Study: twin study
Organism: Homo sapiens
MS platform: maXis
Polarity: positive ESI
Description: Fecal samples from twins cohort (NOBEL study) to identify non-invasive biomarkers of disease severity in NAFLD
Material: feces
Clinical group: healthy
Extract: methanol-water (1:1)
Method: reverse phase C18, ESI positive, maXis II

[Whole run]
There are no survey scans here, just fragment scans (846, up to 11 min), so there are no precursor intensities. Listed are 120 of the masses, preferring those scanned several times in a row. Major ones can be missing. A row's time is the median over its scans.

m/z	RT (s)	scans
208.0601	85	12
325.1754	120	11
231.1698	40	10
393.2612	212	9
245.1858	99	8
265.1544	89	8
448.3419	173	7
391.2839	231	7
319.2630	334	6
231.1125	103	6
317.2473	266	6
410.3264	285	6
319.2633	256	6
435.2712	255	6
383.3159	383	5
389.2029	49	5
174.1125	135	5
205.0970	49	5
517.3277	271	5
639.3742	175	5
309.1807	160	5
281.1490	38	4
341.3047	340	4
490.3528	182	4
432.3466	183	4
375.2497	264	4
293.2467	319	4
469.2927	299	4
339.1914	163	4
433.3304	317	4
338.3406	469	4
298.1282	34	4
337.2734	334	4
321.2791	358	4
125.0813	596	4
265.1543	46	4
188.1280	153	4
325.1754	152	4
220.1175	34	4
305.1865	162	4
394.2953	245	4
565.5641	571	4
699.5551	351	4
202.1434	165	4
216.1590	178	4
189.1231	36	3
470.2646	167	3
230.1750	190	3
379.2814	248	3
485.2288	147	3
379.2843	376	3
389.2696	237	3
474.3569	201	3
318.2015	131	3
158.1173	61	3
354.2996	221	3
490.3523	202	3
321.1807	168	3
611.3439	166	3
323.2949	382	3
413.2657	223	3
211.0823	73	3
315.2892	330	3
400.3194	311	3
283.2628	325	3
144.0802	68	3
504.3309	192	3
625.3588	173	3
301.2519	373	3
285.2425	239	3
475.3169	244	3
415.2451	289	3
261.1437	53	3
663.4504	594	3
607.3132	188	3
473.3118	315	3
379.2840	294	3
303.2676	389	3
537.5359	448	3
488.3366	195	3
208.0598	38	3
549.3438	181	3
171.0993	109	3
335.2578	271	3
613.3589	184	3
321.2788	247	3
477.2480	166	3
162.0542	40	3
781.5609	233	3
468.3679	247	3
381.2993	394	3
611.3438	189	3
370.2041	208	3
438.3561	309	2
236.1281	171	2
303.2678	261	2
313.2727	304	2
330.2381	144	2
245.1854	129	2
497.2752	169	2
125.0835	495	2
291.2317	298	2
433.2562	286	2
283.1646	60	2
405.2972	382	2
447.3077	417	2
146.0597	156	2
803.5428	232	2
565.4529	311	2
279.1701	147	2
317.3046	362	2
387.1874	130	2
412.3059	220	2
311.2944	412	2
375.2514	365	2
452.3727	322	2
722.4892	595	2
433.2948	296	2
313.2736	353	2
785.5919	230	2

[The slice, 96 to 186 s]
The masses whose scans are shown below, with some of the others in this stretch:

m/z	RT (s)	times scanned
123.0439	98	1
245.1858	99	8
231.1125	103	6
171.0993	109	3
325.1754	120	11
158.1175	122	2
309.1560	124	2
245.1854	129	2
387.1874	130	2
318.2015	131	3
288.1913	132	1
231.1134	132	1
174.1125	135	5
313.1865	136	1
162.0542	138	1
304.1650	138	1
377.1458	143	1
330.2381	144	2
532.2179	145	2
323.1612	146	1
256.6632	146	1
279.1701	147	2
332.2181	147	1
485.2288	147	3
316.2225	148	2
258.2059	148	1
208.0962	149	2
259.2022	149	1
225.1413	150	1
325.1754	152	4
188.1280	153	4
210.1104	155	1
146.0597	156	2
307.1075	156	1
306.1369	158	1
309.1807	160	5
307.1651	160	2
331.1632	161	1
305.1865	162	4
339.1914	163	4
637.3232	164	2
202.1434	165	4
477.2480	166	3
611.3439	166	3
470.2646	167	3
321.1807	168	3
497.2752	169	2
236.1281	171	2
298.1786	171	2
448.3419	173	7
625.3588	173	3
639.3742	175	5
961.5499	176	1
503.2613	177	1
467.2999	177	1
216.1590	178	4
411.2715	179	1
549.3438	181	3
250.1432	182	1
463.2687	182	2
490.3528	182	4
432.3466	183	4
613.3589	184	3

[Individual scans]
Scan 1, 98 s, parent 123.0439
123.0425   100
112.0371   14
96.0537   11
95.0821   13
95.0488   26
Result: Ion C7H7O2+, likely [M+H]+ of C7H6O2; structure open.

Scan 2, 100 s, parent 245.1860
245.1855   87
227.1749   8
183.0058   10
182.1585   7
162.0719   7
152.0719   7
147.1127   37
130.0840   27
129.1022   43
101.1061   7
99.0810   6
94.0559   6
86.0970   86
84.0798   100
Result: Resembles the [M+H]+ spectrum of Lys-C4:0 (CCCC(=O)NC(CCCCN)C(=O)O, m/z 217.1547); the precursor differs by +C2H4. Formula C12H24N2O3, [M+H]+. The link is tentative.
Assigned peaks:
  84.0798 C5H10N+
  86.0970 C5H12N+
  99.0810 C6H11O+
  101.1061 C5H13N2+
  129.1022 C6H13N2O+
  147.1127 C6H15N2O2+ loss of C6H10O
  227.1749 C12H23N2O2+ loss of H2O
  245.1855 precursor

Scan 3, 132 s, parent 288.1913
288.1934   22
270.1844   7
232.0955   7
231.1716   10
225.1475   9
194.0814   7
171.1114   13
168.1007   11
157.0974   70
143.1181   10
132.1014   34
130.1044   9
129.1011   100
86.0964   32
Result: Ion C13H26N3O4+, likely [M+H]+ of C13H25N3O4; structure open. Estimated probability 0.95.
Possible structures for C13H25N3O4 [M+H]+ (probability):
  Gly-Val-Leu, CC(C)CC(NC(=O)C(NC(=O)CN)C(C)C)C(=O)O, p=0.16
  Gly-Leu-Val, CC(C)CC(NC(=O)CN)C(=O)NC(C(=O)O)C(C)C, p=0.11
  Gly-Val-Ile, CCC(C)C(NC(=O)C(NC(=O)CN)C(C)C)C(=O)O, p=0.09
  Gly-Ile-Val, CCC(C)C(NC(=O)CN)C(=O)NC(C(=O)O)C(C)C, p=0.07
  other, p=0.57
Assigned peaks:
  86.0964 C5H12N+
  129.1011 C6H13N2O+
  132.1014 C6H14NO2+
  143.1181 C7H15N2O+
  157.0974 C7H13N2O2+
  168.1007 C9H14NO2+
  171.1114 C8H15N2O2+
  288.1934 precursor

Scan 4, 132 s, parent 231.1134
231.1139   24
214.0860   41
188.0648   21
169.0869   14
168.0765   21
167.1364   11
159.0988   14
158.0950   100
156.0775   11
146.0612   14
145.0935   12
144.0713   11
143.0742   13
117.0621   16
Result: Ion C13H15N2O2+, likely [M+H]+ of C13H14N2O2; structure open. Estimated probability 0.90.
Possible structures for C13H14N2O2 [M+H]+ (probability):
  Tetrahydroharman-3-carboxylic acid, CC1NC(C(=O)O)Cc2c1[nH]c1ccccc21, p=0.23
  other, p=0.77
Assigned peaks:
  158.0950 C11H12N+ loss of C2H3NO2
  169.0869 C12H11N+•
  214.0860 C13H12NO2+ loss of NH3
  231.1139 precursor

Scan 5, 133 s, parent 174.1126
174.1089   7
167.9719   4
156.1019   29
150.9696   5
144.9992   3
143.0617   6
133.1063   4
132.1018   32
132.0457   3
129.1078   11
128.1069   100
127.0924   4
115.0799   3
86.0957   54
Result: Putatively N-acetyl-l-leucine (C8H15NO3, [M+H]+): CC(=O)NC(CC(C)C)C(=O)O No standard was run, so an isomer is possible. Class: Carboxylic acids and derivatives.
Assigned peaks:
  86.0957 C5H12N+ loss of C3H4O3
  128.1069 C7H14NO+ loss of CH2O2
  132.1018 C6H14NO2+ loss of C2H2O
  156.1019 C8H14NO2+ loss of H2O

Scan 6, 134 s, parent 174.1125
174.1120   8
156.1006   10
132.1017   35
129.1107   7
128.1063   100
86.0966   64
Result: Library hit: N-acetyl-l-leucine; C8H15NO3; [M+H]+; CC(=O)NC(CC(C)C)C(=O)O. The isomer N-Acetyl-D-allo-isoleucine (CCC(C)C(NC(C)=O)C(=O)O) fits about as well. Compound class: Organic acids and derivatives > Carboxylic acids and derivatives.
Assigned peaks:
  86.0966 C5H12N+ loss of C3H4O3
  128.1063 C7H14NO+ loss of CH2O2
  132.1017 C6H14NO2+ loss of C2H2O
  156.1006 C8H14NO2+ loss of H2O
  174.1120 precursor

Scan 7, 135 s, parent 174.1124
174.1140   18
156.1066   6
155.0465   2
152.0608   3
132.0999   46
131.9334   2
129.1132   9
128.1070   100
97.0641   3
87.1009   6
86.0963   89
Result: [M+H]+ of N-acetyl-l-leucine (C8H15NO3); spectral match. OC(=O)C(CC(C)C)NC(C)=O The spectrum does not separate it from N-Acetyl-D-allo-isoleucine (CCC(C)C(NC(C)=O)C(=O)O). (Carboxylic acids and derivatives).
Assigned peaks:
  86.0963 C5H12N+ loss of C3H4O3
  128.1070 C7H14NO+ loss of CH2O2

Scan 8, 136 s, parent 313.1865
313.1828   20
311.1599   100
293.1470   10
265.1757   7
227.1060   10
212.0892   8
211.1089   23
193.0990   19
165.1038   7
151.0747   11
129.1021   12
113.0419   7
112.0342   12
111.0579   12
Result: No confident match or formula.

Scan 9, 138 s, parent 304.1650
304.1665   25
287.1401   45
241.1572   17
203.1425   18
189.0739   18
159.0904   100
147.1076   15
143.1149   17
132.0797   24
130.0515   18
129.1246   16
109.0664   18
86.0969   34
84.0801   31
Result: Ion C16H22N3O3+, likely [M+H]+ of C16H21N3O3; structure open. Estimated probability 0.78.
Possible structures for C16H21N3O3 [M+H]+ (probability):
  tryptophylvaline, CC(C)C(NC(=O)C(N)Cc1c[nH]c2ccccc12)C(=O)O, p=0.39
  CC(C)(C)OC(=O)NC(Cc1c[nH]c2ccccc12)C(N)=O, p=0.07
  Val-trp, CC(C)C(N)C(=O)NC(Cc1c[nH]c2ccccc12)C(=O)O, p=0.05
  COC(=O)C(C)(C)NC(=O)C(N)Cc1c[nH]c2ccccc12 (in silico), p=0.03
  other, p=0.46
Assigned peaks:
  84.0801 C5H10N+
  86.0969 C5H12N+
  130.0515 C8H6N2+•
  132.0797 C9H10N+
  159.0904 C10H11N2+
  203.1425 C14H19O+
  241.1572 C15H19N3+•
  287.1401 C16H19N2O3+ loss of NH3
  304.1665 precursor

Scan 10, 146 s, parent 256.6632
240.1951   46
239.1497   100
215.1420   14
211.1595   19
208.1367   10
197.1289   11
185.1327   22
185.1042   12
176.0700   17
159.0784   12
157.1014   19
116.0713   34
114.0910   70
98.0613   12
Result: Not annotated.

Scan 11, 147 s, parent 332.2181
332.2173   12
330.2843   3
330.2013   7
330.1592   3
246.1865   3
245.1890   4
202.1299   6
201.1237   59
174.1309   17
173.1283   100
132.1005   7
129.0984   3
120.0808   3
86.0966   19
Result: Ion C15H30N3O5+, likely [M+H]+ of C15H29N3O5; structure open. Estimated probability 0.98. Class: Carboxylic acids and derivatives.
Possible structures for C15H29N3O5 [M+H]+ (probability):
  Ser-Leu-Leu, CC(C)CC(NC(=O)C(CC(C)C)NC(=O)C(N)CO)C(=O)O, p=0.23
  Ser-Leu-Ile, CCC(C)C(NC(=O)C(CC(C)C)NC(=O)C(N)CO)C(=O)O, p=0.09
  Ser-Ile-Leu, CCC(C)C(NC(=O)C(N)CO)C(=O)NC(CC(C)C)C(=O)O, p=0.07
  Ser-Ile-Ile, CCC(C)C(NC(=O)C(NC(=O)C(N)CO)C(C)CC)C(=O)O, p=0.05
  other, p=0.56
Assigned peaks:
  86.0966 C5H12N+
  132.1005 C6H14NO2+
  173.1283 C8H17N2O2+
  201.1237 C9H17N2O3+
  332.2173 precursor

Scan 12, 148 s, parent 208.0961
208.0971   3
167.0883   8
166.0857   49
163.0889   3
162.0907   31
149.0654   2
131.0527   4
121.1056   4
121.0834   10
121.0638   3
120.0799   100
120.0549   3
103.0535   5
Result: Level 2: N-acetylphenylalanine | C11H13NO3 | [M+H]+ | c1cccc(CC(NC(C)=O)C(=O)O)c1 Stereochemistry is not determined. (Organic acids and derivatives > Carboxylic acids and derivatives).
Assigned peaks:
  103.0535 C8H7+
  120.0799 C8H10N+ phenylalanine immonium
  162.0907 C10H12NO+ loss of CH2O2
  166.0857 C9H12NO2+ loss of C2H2O
  208.0971 precursor

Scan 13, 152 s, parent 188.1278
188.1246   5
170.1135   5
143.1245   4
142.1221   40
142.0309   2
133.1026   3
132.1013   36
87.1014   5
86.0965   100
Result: Ion C9H18NO3+, likely [M+H]+ of C9H17NO3; structure open. Estimated probability 0.98. Class: Carboxylic acids and derivatives.
Possible structures for C9H17NO3 [M+H]+ (probability):
  4-methyl-2-(propanoylamino)pentanoic acid, CCC(=O)NC(CC(C)C)C(=O)O, p=0.21
  other, p=0.79
Assigned peaks:
  86.0965 C5H12N+
  132.1013 C6H14NO2+ loss of C3H4O
  142.1221 C8H16NO+ loss of CH2O2

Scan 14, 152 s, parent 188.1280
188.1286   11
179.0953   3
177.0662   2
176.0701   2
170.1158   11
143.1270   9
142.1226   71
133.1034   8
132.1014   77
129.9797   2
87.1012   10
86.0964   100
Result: Ion C9H18NO3+, likely [M+H]+ of C9H17NO3; structure open. Estimated probability 0.96. Class: Carboxylic acids and derivatives.
Possible structures for C9H17NO3 [M+H]+ (probability):
  4-methyl-2-(propanoylamino)pentanoic acid, CCC(=O)NC(CC(C)C)C(=O)O, p=0.21
  other, p=0.79
Assigned peaks:
  86.0964 C5H12N+
  132.1014 C6H14NO2+ loss of C3H4O
  142.1226 C8H16NO+ loss of CH2O2
  170.1158 C9H16NO2+ loss of H2O
  188.1286 precursor

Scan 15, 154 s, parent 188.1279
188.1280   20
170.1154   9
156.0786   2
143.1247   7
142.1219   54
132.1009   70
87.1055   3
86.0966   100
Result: Ion C9H18NO3+, likely [M+H]+ of C9H17NO3; structure open. Estimated probability 0.96. Class: Carboxylic acids and derivatives.
Possible structures for C9H17NO3 [M+H]+ (probability):
  4-methyl-2-(propanoylamino)pentanoic acid, CCC(=O)NC(CC(C)C)C(=O)O, p=0.21
  other, p=0.79
Assigned peaks:
  86.0966 C5H12N+
  132.1009 C6H14NO2+ loss of C3H4O
  142.1219 C8H16NO+ loss of CH2O2
  188.1280 precursor

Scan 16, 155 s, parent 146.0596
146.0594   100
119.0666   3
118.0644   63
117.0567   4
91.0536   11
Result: Composition C9H8NO+; not identified further. Estimated probability 1.00.
Assigned peaks:
  91.0536 C7H7+ loss of C2HNO
  118.0644 C8H8N+ loss of CO
  146.0594 precursor

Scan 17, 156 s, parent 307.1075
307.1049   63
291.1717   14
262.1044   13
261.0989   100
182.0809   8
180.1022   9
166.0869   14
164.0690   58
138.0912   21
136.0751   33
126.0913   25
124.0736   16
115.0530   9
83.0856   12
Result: Ion C18H15N2O3+, likely [M+H]+ of C18H14N2O3; structure open.

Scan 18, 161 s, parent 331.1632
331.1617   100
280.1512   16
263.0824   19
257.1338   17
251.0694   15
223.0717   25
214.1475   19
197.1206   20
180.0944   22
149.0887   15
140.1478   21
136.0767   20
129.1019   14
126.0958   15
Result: Tentative composition C16H24N2NaO4+. This ion alone may not settle the call.

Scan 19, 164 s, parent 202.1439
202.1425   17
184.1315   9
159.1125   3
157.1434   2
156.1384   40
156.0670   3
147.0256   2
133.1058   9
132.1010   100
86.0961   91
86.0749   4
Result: Composition C10H20NO3+; not identified further. Estimated probability 0.92. Class: Carboxylic acids and derivatives.
Assigned peaks:
  86.0961 C5H12N+
  132.1010 C6H14NO2+ loss of C4H6O
  156.1384 C9H18NO+ loss of CH2O2
  184.1315 C10H18NO2+ loss of H2O
  202.1425 precursor

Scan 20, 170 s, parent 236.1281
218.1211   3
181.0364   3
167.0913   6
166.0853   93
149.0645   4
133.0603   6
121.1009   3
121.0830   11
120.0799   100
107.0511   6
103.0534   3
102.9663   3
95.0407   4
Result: C13H17NO3, seen as [M+H]+. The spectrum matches Phe-C4:0, CCCC(=O)NC(Cc1ccccc1)C(=O)O (MSI level 2).
Assigned peaks:
  103.0534 C8H7+
  120.0799 C8H10N+ phenylalanine immonium
  166.0853 C9H12NO2+ loss of C4H6O

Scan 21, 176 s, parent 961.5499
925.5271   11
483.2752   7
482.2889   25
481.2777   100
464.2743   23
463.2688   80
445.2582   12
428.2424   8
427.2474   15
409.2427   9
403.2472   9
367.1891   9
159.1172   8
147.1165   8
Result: Possibly a dimer of the ion at 481.2777. Losses from the precursor: 2 H2O to 925.5271. Low-mass fragments fit 159.1172 C12H15+, 147.1165 C11H15+.

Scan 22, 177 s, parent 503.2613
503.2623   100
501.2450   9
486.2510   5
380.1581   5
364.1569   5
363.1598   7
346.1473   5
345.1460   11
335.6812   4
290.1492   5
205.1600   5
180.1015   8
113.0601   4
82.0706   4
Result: Tentative composition C26H40NaO8+. This ion alone may not settle the call.

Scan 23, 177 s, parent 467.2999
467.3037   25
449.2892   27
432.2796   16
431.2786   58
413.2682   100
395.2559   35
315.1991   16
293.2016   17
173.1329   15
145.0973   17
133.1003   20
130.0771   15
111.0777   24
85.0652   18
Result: Tentative composition C26H43O7+. Estimated probability 0.86.
Assigned peaks:
  85.0652 C5H9O+
  130.0771 C10H10+•
  133.1003 C10H13+
  173.1329 C13H17+
  395.2559 C26H35O3+
  413.2682 C26H37O4+ loss of 3 H2O
  431.2786 C26H39O5+ loss of 2 H2O
  449.2892 C26H41O6+ loss of H2O
  467.3037 precursor

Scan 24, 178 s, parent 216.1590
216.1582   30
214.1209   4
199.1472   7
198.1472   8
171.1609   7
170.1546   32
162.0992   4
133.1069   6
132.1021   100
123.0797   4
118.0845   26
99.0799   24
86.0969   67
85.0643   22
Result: Ion C11H22NO3+, likely [M+H]+ of C11H21NO3; structure open. Estimated probability 0.97. Class: Carboxylic acids and derivatives.
Assigned peaks:
  85.0643 C5H9O+
  86.0969 C5H12N+
  99.0799 C6H11O+
  132.1021 C6H14NO2+ loss of C5H8O
  170.1546 C10H20NO+ loss of CH2O2
  198.1472 C11H20NO2+ loss of H2O
  216.1582 precursor

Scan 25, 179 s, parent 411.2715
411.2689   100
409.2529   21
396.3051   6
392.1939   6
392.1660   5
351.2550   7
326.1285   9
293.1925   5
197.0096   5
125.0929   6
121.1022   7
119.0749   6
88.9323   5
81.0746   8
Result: Not annotated.

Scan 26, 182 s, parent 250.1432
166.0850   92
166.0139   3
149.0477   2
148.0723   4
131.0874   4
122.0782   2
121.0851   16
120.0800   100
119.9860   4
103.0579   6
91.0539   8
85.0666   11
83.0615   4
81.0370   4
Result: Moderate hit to 2-pentanamido-3-phenylpropanoic acid, CCCCC(=O)NC(Cc1ccccc1)C(=O)O; C14H19NO3 as [M+H]+. The formula is firmer than the structure.
Assigned peaks:
  91.0539 C7H7+
  120.0800 C8H10N+
  166.0850 C9H12NO2+ loss of C5H8O

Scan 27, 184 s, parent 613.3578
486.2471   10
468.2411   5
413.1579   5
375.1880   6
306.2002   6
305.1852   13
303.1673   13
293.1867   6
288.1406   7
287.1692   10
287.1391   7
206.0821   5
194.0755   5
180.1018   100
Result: Tentative composition C33H49N4O7+. Estimated probability 0.80. Class: Tetrapyrroles and derivatives.
Assigned peaks:
  180.1018 C10H14NO2+
  194.0755 C5H12N3O5+
  287.1391 C16H19N2O3+
  287.1692 C12H23N4O4+
  293.1867 C16H25N2O3+
  305.1852 C17H25N2O3+
  306.2002 C13H28N3O5+
  413.1579 C23H25O7+
  486.2471 C27H36NO7+

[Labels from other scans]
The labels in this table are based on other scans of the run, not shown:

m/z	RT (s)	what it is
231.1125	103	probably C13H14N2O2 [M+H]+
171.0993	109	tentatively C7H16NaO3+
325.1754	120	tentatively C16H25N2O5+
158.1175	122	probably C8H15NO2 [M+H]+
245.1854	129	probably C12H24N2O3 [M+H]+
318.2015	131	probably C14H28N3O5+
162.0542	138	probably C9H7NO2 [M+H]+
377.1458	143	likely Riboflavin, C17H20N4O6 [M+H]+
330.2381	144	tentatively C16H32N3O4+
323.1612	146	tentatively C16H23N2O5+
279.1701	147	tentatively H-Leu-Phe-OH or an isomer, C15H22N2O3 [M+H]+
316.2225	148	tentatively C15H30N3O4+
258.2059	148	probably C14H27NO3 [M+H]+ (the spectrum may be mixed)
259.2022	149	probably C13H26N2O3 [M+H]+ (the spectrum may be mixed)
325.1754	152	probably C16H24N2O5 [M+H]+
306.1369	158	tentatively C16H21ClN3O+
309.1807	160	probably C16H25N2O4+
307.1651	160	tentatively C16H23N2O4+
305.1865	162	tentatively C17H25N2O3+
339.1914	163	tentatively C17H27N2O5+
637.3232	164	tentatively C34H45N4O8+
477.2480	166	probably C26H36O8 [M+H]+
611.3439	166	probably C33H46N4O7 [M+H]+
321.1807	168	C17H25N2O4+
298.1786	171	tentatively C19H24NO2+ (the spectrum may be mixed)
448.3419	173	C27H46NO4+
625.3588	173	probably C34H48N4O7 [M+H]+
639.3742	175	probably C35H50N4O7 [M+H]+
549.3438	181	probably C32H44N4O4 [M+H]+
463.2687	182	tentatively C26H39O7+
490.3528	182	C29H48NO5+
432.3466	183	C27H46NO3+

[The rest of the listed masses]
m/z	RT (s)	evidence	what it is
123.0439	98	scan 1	probably C7H6O2 [M+H]+
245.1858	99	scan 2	probably C12H24N2O3 [M+H]+
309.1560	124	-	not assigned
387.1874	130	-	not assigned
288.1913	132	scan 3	probably C13H25N3O4 [M+H]+
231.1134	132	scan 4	probably C13H14N2O2 [M+H]+
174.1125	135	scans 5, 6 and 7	putatively N-acetyl-l-leucine or an isomer, C8H15NO3 [M+H]+
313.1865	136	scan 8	not assigned
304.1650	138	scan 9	probably C16H21N3O3 [M+H]+
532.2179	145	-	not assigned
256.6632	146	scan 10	not assigned
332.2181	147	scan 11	probably C15H29N3O5 [M+H]+
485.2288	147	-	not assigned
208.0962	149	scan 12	putatively N-acetylphenylalanine, C11H13NO3 [M+H]+
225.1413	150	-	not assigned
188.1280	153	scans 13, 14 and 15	probably C9H17NO3 [M+H]+
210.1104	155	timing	probably [M+Na]+ of the molecule that gives 188.1280 (C9H17NO3)
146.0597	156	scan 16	C9H8NO+
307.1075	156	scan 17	probably C18H14N2O3 [M+H]+
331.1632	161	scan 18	tentatively C16H24N2NaO4+
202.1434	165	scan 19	C10H20NO3+
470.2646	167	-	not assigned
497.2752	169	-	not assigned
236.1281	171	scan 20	putatively Phe-C4:0, C13H17NO3 [M+H]+
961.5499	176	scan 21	not assigned
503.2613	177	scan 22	tentatively C26H40NaO8+
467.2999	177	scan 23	tentatively C26H43O7+
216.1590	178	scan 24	probably C11H21NO3 [M+H]+
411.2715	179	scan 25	not assigned
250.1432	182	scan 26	tentatively 2-pentanamido-3-phenylpropanoic acid or an isomer, C14H19NO3 [M+H]+
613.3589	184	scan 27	tentatively C33H49N4O7+

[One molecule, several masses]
- At 153 s, 2 masses probably come from one molecule, C9H17NO3: 188.1280 [M+H]+ and 210.1104 [M+Na]+.